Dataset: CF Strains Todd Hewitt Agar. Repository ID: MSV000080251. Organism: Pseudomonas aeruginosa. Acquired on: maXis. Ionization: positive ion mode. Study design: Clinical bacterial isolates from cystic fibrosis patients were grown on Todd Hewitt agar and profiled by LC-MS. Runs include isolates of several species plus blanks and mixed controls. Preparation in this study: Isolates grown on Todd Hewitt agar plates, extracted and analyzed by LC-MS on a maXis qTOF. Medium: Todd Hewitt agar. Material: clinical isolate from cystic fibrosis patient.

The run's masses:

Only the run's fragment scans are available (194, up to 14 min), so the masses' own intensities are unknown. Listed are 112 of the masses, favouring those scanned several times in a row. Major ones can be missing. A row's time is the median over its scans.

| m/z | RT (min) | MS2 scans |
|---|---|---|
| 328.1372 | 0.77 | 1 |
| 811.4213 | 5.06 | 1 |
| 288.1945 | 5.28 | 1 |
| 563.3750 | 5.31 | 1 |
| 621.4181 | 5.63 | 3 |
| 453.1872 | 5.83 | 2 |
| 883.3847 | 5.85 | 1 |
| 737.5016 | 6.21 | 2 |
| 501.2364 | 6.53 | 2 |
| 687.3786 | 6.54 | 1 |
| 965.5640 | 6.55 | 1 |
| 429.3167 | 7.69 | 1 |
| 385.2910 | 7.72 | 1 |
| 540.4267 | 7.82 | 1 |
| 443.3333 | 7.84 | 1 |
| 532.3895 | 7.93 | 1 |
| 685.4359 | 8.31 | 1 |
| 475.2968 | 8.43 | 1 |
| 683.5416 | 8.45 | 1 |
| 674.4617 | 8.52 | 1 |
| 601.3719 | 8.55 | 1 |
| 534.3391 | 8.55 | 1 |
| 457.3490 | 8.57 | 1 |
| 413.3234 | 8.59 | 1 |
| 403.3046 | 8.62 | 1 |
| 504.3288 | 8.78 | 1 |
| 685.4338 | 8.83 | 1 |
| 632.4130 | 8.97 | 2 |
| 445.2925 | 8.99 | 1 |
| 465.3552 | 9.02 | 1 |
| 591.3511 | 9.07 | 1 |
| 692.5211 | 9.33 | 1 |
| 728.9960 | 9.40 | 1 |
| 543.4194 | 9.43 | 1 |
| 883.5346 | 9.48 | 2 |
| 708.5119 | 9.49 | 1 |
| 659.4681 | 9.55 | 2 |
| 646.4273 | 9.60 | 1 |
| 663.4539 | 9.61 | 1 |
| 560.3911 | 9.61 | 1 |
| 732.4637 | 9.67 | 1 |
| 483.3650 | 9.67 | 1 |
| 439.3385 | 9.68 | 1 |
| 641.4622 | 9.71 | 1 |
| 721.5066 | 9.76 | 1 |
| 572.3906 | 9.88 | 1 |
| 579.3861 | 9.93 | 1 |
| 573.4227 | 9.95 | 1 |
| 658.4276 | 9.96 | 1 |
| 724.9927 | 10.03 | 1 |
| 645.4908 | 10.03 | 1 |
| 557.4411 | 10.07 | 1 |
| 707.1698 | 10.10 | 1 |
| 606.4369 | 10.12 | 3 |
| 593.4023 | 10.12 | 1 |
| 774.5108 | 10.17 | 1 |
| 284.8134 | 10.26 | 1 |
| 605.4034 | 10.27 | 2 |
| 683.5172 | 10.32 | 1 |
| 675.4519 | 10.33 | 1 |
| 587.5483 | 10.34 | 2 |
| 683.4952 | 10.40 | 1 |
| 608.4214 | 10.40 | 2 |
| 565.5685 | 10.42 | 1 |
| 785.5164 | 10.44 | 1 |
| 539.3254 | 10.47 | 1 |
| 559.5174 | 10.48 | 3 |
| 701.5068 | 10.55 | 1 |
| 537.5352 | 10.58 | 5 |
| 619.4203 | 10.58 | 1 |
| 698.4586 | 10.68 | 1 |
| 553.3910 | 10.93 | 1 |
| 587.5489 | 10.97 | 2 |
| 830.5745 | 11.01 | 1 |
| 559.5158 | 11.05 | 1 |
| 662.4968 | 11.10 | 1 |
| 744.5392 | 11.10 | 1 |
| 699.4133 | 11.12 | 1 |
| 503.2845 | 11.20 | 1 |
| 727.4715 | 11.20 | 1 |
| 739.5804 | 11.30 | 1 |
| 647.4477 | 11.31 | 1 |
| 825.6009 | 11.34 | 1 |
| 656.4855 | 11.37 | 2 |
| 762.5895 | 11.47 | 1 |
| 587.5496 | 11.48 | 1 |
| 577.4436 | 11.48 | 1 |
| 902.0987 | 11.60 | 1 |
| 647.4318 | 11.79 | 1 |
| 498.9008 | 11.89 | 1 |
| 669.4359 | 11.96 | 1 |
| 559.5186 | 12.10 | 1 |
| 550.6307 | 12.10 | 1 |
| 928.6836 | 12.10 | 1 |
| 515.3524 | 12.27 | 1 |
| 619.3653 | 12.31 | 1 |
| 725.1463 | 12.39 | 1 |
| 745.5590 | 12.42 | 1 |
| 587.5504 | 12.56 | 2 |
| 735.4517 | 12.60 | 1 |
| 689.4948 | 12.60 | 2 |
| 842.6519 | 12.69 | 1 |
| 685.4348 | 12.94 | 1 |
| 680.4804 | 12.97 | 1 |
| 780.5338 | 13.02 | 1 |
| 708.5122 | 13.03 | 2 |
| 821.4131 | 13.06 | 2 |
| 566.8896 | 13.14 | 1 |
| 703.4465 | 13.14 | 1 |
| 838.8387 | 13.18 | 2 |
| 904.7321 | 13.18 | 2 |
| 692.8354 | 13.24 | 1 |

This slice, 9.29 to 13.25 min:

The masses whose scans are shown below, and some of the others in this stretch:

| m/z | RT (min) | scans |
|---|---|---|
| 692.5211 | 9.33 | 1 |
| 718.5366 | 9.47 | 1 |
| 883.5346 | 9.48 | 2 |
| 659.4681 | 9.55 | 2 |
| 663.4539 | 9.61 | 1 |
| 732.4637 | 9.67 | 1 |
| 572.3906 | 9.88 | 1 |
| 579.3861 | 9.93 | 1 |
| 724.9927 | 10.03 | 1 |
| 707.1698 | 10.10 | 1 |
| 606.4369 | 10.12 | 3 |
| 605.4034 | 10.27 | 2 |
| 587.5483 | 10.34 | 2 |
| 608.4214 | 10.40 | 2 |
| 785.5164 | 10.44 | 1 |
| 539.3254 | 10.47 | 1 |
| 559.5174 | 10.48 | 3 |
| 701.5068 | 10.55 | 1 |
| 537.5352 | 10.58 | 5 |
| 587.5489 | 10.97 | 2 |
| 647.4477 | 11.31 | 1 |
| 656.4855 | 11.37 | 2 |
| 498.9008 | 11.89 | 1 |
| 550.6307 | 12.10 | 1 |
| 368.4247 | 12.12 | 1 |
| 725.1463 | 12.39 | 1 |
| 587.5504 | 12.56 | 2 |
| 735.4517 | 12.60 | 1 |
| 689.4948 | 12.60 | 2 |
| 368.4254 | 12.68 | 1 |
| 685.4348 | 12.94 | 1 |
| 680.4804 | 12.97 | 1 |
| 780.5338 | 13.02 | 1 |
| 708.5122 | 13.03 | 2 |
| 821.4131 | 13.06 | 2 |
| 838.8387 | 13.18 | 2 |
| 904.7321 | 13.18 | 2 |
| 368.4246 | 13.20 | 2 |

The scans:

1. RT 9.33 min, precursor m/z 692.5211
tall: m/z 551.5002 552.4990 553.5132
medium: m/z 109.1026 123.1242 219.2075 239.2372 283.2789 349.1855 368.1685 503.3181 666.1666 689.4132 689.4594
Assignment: Fragments are those of a phosphatidylethanolamine. Mass fits PE 32:0, C37H74NO8P, as [M+H]+.
Peak assignments: 239.2372 = C16H31O+ | 551.5002 = C35H67O4+ | 552.4990 = C34H66NO4+

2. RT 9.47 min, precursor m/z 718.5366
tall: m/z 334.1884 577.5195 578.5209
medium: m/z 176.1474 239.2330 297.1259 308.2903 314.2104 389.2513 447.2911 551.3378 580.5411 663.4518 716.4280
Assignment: PE 34:1, C39H76NO8P, [M+H]+; phosphatidylethanolamine by its class-specific fragments.
Peak assignments: 577.5195 = C37H69O4+ | 578.5209 = C33H73NO4P+

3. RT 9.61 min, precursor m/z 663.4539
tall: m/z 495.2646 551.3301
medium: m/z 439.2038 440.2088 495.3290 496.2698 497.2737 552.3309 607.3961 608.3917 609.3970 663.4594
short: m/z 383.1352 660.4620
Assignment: Level 3: C42H63O4P | [M+H]+ | Tris(2,4-di-tert-butylphenyl)phosphate or isomer | CC(C)(C)c1ccc(OP(=O)(Oc2ccc(C(C)(C)C)cc2C(C)(C)C)Oc2ccc(C(C)(C)C)cc2C(C)(C)C)c(C(C)(C)C)c1.
Peak assignments: 439.2038 = C26H32O4P+ | 495.2646 = C30H40O4P+ | 551.3301 = C34H48O4P+ | 663.4594 = precursor

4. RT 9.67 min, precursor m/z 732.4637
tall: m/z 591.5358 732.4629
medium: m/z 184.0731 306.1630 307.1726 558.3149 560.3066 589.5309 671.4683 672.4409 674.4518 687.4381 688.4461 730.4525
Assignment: Formula only (level 4): ion C41H67NO8P+; adduct uncertain.
Peak assignments: 184.0731 = C5H15NO4P+ | 558.3149 = C28H49NO8P+ | 674.4518 = C39H65NO6P+ loss of C2H2O2 | 687.4381 = C40H64O7P+ loss of CH3NO | 732.4629 = precursor

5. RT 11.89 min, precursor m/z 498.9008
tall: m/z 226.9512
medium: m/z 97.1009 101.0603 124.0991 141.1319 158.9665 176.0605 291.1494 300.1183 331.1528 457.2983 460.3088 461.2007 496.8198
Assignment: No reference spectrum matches. No formula scored well. Fragments with one fitting formula: 101.0603 C5H9O2+, 97.1009 C7H13+.

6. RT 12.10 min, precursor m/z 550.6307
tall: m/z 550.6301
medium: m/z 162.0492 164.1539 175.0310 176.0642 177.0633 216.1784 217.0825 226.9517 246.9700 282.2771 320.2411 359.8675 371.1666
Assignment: Best ion formula, uncertain: C38H80N+. A better scan would help confirm this. Some main peaks are unassigned, so the spectrum may be mixed.

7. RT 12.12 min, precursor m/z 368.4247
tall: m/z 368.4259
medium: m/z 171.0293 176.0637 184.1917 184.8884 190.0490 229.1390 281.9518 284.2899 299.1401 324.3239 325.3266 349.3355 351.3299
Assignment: Best ion formula, uncertain: C25H54N+. A better scan would help confirm this.

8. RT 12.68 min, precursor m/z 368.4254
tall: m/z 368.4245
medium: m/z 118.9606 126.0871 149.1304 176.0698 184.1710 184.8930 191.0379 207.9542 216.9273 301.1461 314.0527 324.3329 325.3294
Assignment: Best ion formula, uncertain: C25H54N+. A better scan would help confirm this.

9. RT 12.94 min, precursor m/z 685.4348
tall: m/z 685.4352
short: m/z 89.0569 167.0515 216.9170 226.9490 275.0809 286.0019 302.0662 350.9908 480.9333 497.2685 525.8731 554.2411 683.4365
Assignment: Best ion formula, uncertain: C42H63NaO4P+. This ion alone may not settle the call.

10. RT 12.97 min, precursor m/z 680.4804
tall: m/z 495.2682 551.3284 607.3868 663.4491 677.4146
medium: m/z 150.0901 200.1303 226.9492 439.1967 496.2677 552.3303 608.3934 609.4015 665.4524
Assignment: Best ion formula, uncertain: C42H67NO4P+. Estimated probability 0.60. Class: Organic phosphoric acids and derivatives.
Peak assignments: 150.0901 = C9H12NO+ | 495.2682 = C30H40O4P+ | 551.3284 = C34H48O4P+ | 607.3868 = C38H56O4P+ loss of C4H11N | 609.4015 = C38H58O4P+ loss of C4H9N | 663.4491 = C42H64O4P+ loss of NH3

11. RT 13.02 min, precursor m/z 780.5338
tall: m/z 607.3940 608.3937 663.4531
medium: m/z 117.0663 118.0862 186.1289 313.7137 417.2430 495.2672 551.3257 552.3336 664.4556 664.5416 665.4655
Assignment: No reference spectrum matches. No formula scored well. Fragments with one fitting formula: 118.0862 C5H12NO2+.

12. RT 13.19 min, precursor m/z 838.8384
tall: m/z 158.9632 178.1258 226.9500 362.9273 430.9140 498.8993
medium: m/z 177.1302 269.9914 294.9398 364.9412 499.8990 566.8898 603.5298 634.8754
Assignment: Likely salt cluster ion. A better scan would help confirm this. Estimated probability 0.70.

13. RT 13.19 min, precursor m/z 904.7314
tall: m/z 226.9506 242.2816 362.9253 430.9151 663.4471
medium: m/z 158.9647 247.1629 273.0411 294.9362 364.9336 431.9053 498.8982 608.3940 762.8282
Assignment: Best ion formula, uncertain: C58H98NO6+. A better scan would help confirm this. Some main peaks are unassigned, so the spectrum may be mixed.

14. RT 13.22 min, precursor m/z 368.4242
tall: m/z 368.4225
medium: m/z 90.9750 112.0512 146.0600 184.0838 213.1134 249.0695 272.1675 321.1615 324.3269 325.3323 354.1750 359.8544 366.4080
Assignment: Best ion formula, uncertain: C25H54N+. A better scan would help confirm this.

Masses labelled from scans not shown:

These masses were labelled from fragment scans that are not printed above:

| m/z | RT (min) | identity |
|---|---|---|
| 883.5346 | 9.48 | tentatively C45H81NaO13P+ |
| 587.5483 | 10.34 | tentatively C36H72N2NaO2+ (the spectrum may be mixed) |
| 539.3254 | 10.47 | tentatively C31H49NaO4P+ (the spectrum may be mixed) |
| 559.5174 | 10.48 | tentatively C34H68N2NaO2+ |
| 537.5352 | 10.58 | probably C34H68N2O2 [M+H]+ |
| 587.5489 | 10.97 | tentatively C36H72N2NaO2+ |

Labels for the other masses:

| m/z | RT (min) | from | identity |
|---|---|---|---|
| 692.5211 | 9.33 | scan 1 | PE 32:0, C37H74NO8P [M+H]+ |
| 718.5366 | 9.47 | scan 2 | PE 34:1, C39H76NO8P [M+H]+ |
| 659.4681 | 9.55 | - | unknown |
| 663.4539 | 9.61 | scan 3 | tentatively Tris(2,4-di-tert-butylphenyl)phosphate or an isomer, C42H63O4P [M+H]+, usually a lab contaminant |
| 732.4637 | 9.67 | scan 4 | C41H67NO8P+ |
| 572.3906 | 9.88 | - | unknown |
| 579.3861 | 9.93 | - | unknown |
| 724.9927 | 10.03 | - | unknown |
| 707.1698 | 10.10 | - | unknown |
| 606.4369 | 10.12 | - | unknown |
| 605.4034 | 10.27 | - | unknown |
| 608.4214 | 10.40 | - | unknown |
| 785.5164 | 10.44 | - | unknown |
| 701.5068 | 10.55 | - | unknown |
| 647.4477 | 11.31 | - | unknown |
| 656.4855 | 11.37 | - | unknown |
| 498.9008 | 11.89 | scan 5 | unknown |
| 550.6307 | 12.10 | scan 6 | tentatively C38H80N+ (the spectrum may be mixed) |
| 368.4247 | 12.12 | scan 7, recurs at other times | tentatively C25H54N+ (perhaps background, or a peak's tail) |
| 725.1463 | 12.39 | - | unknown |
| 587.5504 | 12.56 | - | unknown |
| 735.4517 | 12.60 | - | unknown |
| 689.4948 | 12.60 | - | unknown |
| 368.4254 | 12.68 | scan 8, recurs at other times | tentatively C25H54N+ (perhaps background, or a peak's tail) |
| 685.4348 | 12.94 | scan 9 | tentatively C42H63NaO4P+ |
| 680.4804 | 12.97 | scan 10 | tentatively C42H67NO4P+ |
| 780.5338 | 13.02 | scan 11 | unknown |
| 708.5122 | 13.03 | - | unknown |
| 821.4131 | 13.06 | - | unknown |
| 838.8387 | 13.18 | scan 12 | probably a salt cluster ion |
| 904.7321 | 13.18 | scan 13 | tentatively C58H98NO6+ (the spectrum may be mixed) |
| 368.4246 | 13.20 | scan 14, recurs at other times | tentatively C25H54N+ (perhaps background, or a peak's tail) |